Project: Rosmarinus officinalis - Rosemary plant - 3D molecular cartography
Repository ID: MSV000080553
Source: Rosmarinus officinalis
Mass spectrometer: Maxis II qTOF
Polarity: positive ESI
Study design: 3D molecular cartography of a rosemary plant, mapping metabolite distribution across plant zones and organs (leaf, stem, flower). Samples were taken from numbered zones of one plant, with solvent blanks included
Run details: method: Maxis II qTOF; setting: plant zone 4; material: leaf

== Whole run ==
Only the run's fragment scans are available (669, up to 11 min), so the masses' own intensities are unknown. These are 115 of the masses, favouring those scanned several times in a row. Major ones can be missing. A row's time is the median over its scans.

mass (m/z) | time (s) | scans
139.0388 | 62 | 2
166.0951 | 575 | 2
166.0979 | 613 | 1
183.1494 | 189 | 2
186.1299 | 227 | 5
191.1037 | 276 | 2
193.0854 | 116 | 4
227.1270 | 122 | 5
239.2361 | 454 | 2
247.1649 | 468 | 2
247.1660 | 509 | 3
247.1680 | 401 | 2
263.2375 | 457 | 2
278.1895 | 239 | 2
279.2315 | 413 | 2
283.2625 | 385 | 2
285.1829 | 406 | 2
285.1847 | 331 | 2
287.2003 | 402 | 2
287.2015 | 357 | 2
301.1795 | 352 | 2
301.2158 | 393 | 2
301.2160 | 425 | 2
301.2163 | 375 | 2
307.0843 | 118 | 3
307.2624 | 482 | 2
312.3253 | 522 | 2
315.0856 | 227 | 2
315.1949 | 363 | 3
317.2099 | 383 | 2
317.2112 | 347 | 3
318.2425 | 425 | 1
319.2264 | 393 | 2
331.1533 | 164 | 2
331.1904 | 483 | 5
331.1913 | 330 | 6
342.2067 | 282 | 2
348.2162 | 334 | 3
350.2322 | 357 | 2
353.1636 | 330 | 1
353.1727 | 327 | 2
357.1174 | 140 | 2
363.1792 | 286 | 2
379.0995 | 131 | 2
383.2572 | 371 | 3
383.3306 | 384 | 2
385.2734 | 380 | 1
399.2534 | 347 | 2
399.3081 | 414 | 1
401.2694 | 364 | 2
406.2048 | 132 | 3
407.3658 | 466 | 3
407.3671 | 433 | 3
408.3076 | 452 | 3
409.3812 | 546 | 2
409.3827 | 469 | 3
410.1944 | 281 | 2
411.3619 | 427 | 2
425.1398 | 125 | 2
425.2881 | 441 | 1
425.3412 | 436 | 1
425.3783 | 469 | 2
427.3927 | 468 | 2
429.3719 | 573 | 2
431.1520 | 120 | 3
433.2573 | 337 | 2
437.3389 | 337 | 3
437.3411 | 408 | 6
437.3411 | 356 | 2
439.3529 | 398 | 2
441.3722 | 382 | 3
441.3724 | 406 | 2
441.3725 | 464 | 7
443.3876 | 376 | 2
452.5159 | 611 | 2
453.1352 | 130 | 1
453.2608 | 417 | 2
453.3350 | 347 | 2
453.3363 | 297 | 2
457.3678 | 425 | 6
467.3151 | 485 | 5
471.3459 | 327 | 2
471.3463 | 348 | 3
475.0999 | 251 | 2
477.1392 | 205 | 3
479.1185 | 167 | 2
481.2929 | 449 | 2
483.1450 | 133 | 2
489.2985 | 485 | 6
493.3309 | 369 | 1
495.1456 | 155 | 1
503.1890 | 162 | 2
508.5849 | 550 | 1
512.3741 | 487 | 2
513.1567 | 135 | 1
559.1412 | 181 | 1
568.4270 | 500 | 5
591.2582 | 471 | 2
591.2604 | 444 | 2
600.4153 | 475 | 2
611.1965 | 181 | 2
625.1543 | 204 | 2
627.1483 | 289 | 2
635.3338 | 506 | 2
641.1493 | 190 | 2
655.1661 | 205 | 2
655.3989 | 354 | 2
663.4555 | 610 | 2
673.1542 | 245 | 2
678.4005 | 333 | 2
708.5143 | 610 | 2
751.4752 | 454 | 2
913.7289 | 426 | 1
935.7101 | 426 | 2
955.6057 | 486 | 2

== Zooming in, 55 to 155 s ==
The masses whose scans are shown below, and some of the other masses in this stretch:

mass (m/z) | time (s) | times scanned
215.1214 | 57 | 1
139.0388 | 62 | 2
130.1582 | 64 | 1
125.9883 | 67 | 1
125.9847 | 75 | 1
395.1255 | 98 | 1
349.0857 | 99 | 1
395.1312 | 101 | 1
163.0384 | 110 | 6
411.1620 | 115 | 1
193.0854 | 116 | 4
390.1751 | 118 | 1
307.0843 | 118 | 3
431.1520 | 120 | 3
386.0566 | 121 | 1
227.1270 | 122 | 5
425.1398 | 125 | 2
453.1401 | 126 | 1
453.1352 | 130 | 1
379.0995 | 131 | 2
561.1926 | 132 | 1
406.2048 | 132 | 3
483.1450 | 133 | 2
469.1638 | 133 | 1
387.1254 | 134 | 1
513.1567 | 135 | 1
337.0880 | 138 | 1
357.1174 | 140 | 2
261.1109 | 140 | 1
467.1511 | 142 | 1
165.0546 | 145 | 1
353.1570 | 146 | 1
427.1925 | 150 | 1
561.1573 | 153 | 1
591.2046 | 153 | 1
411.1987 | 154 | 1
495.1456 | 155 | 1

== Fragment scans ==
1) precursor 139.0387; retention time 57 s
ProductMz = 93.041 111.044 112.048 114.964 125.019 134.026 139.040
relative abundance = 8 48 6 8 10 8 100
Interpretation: Ion C7H7O3+, likely [M+H]+ of C7H6O3; structure open.
Peak formulas, by exact mass:
  111.044 C6H7O2+ (loss of CO)
  139.040 C7H7O3+ (precursor)
Ranked candidates for C7H6O3 [M+H]+:
  3,4-Dihydroxybenzaldehyde, O=Cc1ccc(O)c(O)c1: 0.18
  2,5-Dihydroxybenzaldehyde, O=Cc1cc(O)ccc1O: 0.06
  2,3-dihydrofuro[2,3-b]furan-5-carbaldehyde, O=Cc1cc2c(o1)OCC2: 0.04
  other: 0.72

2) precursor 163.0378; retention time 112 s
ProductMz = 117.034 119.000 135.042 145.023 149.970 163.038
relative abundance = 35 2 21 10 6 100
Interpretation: Ion formula C9H7O3+; adduct and structure open.

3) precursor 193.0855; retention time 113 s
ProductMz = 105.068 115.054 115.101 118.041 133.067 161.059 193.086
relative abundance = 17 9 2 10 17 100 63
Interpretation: Ion formula C11H13O3+; adduct and structure open. Class: Phenols.
Peak formulas, by exact mass:
  105.068 C8H9+ (loss of C3H4O3)
  115.054 C9H7+ (loss of C2H6O3)
  161.059 C10H9O2+ (loss of CH4O)
  193.086 C11H13O3+ (precursor)

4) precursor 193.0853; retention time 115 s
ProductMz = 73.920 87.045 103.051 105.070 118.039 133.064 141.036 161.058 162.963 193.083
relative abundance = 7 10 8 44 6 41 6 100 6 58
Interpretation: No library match. Formula: undetermined. Mass differences fit CH4O to 161.058, C2H4O2 to 133.064. Fragments with one fitting formula: 105.070 C8H9+, 87.045 C4H7O2+.

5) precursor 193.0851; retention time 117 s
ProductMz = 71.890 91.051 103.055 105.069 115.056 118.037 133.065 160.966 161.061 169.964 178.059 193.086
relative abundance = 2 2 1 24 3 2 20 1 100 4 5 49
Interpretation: Ion formula C11H13O3+; adduct and structure open. This scan alone may not settle the call.

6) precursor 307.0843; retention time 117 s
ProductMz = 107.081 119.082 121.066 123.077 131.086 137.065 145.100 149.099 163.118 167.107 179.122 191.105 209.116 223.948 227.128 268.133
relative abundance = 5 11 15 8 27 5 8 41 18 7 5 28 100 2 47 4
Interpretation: Ion C12H19O7S+, likely [M+H]+ of C12H18O7S; structure open.
Peak formulas, by exact mass:
  121.066 C8H9O+
  131.086 C10H11+
  145.100 C11H13+
  167.107 C10H15O2+
  209.116 C12H17O3+ (loss of H2O4S)
  227.128 C12H19O4+ (loss of SO3)
Ranked candidates for C12H18O7S [M+H]+:
  Sulfo jasmonate, O=C(O)CC1CCC(=O)C1CC=CCCOS(=O)(=O)O: 0.24
  CC(C=CCC1C(=O)CCC1CC(=O)O)OS(=O)(=O)O: 0.04
  other: 0.72

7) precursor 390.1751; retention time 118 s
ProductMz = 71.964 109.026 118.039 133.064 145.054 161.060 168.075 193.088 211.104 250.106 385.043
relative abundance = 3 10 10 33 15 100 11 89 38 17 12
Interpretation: Ion formula C17H28NO9+; adduct and structure open. Class: Organooxygen compounds.
Peak formulas, by exact mass:
  133.064 C9H9O+
  161.060 C10H9O2+

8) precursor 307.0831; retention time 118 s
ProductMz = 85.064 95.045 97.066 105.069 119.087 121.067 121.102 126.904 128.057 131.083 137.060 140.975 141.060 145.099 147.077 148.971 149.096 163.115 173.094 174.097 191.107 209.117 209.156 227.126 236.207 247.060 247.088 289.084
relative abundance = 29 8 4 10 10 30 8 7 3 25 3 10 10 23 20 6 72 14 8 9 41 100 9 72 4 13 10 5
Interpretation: Ion C12H19O7S+, likely [M+H]+ of C12H18O7S; structure open.
Peak formulas, by exact mass:
  85.064 C5H9O+
  105.069 C8H9+
  121.067 C5H13OS+
  121.102 C9H13+
  149.096 C10H13O+
  209.117 C12H17O3+ (loss of H2O4S)
  227.126 C12H19O4+ (loss of SO3)
Ranked candidates for C12H18O7S [M+H]+:
  Sulfo jasmonate, O=C(O)CC1CCC(=O)C1CC=CCCOS(=O)(=O)O: 0.24
  CC(C=CCC1C(=O)CCC1CC(=O)O)OS(=O)(=O)O: 0.04
  other: 0.72

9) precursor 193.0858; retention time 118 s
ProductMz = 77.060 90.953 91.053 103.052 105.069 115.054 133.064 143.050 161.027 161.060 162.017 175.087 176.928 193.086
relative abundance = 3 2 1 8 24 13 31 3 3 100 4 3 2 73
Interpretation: Ion formula C11H13O3+; adduct and structure open. Class: Phenols.
Peak formulas, by exact mass:
  105.069 C8H9+ (loss of C3H4O3)
  115.054 C9H7+ (loss of C2H6O3)
  133.064 C9H9O+ (loss of C2H4O2)
  161.060 C10H9O2+ (loss of CH4O)
  193.086 C11H13O3+ (precursor)

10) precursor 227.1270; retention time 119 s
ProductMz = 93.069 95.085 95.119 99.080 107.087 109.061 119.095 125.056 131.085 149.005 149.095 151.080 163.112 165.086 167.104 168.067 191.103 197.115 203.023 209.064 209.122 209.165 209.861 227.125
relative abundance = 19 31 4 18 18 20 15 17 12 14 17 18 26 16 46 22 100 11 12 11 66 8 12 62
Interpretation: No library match. Formula: undetermined. Mass differences fit CH2O to 197.115, C5H8O4 to 95.085. Fragments with one fitting formula: 163.112 C11H15O+.

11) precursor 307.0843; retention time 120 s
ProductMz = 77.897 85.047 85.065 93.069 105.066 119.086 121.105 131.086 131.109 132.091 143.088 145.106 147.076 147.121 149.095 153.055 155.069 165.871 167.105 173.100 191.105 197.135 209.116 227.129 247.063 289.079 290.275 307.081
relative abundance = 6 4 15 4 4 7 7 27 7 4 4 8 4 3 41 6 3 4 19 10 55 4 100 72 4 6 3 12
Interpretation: Ion C12H19O7S+, likely [M+H]+ of C12H18O7S; structure open.
Peak formulas, by exact mass:
  85.065 C5H9O+
  93.069 C7H9+
  119.086 C9H11+
  131.086 C10H11+
  149.095 C10H13O+
  153.055 C8H9O3+
  167.105 C10H15O2+
  173.100 C9H17OS+
  209.116 C12H17O3+ (loss of H2O4S)
  227.129 C12H19O4+ (loss of SO3)
  247.063 C10H15O5S+ (loss of C2H4O2)
  307.081 C12H19O7S+ (precursor)

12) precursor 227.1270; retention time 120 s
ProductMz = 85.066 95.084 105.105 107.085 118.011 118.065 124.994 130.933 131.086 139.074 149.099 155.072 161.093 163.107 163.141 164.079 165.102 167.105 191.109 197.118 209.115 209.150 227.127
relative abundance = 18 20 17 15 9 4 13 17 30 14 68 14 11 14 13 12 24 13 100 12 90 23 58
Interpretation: Ion formula C12H19O4+; adduct and structure open.

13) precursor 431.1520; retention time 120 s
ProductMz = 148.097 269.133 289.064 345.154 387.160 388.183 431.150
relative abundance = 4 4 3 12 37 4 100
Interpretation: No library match. Formula: undetermined. Mass differences fit CO2 to 387.160. Fragments with one fitting formula: 148.097 C6H14NO3+.

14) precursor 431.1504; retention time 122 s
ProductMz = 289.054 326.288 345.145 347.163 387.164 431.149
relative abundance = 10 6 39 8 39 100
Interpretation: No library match. Ranked ion formulas (unconfirmed): C23H27O6S+ 0.12.

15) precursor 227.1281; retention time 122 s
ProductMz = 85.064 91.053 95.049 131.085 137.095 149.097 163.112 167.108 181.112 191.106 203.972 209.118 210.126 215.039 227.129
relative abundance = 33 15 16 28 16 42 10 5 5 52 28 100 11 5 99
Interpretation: Tentatively 12-hydroxyjasmonic acid, O=C(O)CC1CCC(=O)C1CC=CCCO or a related isomer (C12H18O4, [M+H]+).
Peak formulas, by exact mass:
  85.064 C5H9O+
  91.053 C7H7+
  95.049 C6H7O+
  131.085 C10H11+
  137.095 C9H13O+ (loss of C3H6O3)
  163.112 C11H15O+ (loss of CH2O2 + H2O)
  167.108 C10H15O2+ (loss of C2H4O2)
  191.106 C12H15O2+ (loss of 2 H2O)
  209.118 C12H17O3+ (loss of H2O)
  227.129 C12H19O4+ (precursor)
Ranked candidates for C12H18O4 [M+H]+:
  12-hydroxyjasmonic acid, O=C(O)CC1CCC(=O)C1CC=CCCO: 0.22
  4'-hydroxyjasmonic acid, CC(O)C=CCC1C(=O)CCC1CC(=O)O: 0.03
  other: 0.75

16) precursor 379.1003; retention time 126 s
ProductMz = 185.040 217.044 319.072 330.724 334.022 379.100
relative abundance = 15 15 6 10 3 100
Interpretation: Best ion formula, uncertain: C16H20NaO9+. This ion alone may not settle the call.

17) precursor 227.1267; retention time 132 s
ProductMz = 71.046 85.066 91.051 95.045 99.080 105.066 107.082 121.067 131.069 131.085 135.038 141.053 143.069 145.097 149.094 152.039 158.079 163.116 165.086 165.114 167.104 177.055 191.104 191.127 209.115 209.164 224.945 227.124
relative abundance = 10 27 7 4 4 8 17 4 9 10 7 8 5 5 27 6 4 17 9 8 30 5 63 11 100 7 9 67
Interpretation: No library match. Formula: undetermined. Mass differences fit H2O to 209.115.

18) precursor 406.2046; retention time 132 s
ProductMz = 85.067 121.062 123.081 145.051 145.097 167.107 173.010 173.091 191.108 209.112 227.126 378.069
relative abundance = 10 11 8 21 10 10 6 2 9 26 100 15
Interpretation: Ion formula C18H32NO9+; adduct and structure open.

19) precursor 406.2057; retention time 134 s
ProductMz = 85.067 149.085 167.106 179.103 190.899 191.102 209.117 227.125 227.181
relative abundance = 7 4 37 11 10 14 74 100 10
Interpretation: Best ion formula, uncertain: C18H32NO9+. This scan alone may not settle the call. Much of the strong signal is not assigned to this ion.

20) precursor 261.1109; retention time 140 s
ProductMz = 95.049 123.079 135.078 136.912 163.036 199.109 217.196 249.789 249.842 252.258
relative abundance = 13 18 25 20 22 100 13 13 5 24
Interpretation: Best ion formula, uncertain: C15H17O4+. This scan alone may not settle the call. Much of the strong signal is not assigned to this ion.

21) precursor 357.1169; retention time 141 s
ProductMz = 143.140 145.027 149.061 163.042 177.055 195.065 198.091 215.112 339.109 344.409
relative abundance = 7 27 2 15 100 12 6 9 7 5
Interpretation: Ion C16H21O9+, likely [M+H]+ of C16H20O9; structure open. Class: Cinnamic acids and derivatives.
Peak formulas, by exact mass:
  145.027 C9H5O2+
  177.055 C10H9O3+
  195.065 C10H11O4+
  339.109 C16H19O8+ (loss of H2O)
Ranked candidates for C16H20O9 [M+H]+:
  Feruloyl Hexoside, COc1cc(C=CC(=O)OC2OC(CO)C(O)C(O)C2O)ccc1O: 0.20
  HY-N2723, COc1cc(C=CC(=O)OCC2OC(O)C(O)C(O)C2O)ccc1O: 0.08
  other: 0.72

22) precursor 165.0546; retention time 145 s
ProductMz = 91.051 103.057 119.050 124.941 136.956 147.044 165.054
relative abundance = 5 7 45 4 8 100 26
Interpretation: Ion formula C9H9O3+; adduct and structure open. Class: Cinnamic acids and derivatives.
Peak formulas, by exact mass:
  119.050 C8H7O+ (loss of CH2O2)
  147.044 C9H7O2+ (loss of H2O)
  165.054 C9H9O3+ (precursor)

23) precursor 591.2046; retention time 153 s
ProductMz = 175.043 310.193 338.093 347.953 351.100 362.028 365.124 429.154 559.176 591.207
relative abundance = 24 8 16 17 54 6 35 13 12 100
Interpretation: Best ion formula, uncertain: C27H36NaO13+. This scan alone may not settle the call.

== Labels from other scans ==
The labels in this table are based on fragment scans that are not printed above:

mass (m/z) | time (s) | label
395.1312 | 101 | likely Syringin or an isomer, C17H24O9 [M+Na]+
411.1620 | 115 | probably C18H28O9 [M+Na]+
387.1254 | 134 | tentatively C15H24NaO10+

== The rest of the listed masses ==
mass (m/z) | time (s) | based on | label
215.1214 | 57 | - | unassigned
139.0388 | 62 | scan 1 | probably C7H6O3 [M+H]+
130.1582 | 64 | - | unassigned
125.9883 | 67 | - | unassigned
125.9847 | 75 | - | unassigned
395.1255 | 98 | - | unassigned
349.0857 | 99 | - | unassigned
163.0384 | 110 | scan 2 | probably C9H7O3+
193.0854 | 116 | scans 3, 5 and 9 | C11H13O3+
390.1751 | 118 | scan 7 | C17H28NO9+
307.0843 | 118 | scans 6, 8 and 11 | probably C12H18O7S [M+H]+
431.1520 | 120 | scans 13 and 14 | unassigned
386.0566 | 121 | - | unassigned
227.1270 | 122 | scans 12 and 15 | tentatively 12-hydroxyjasmonic acid or an isomer, C12H18O4 [M+H]+
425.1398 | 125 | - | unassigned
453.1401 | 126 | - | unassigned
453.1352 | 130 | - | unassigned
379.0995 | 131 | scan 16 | tentatively C16H20NaO9+
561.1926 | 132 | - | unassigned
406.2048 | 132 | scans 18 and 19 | probably C18H32NO9+
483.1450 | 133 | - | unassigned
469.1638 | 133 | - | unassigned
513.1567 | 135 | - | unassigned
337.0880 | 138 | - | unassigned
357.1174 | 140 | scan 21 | probably C16H20O9 [M+H]+
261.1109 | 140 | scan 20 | tentatively C15H17O4+ (the spectrum may be mixed)
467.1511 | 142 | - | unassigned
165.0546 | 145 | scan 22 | C9H9O3+
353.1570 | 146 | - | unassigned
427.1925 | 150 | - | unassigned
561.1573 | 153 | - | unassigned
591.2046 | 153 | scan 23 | tentatively C27H36NaO13+
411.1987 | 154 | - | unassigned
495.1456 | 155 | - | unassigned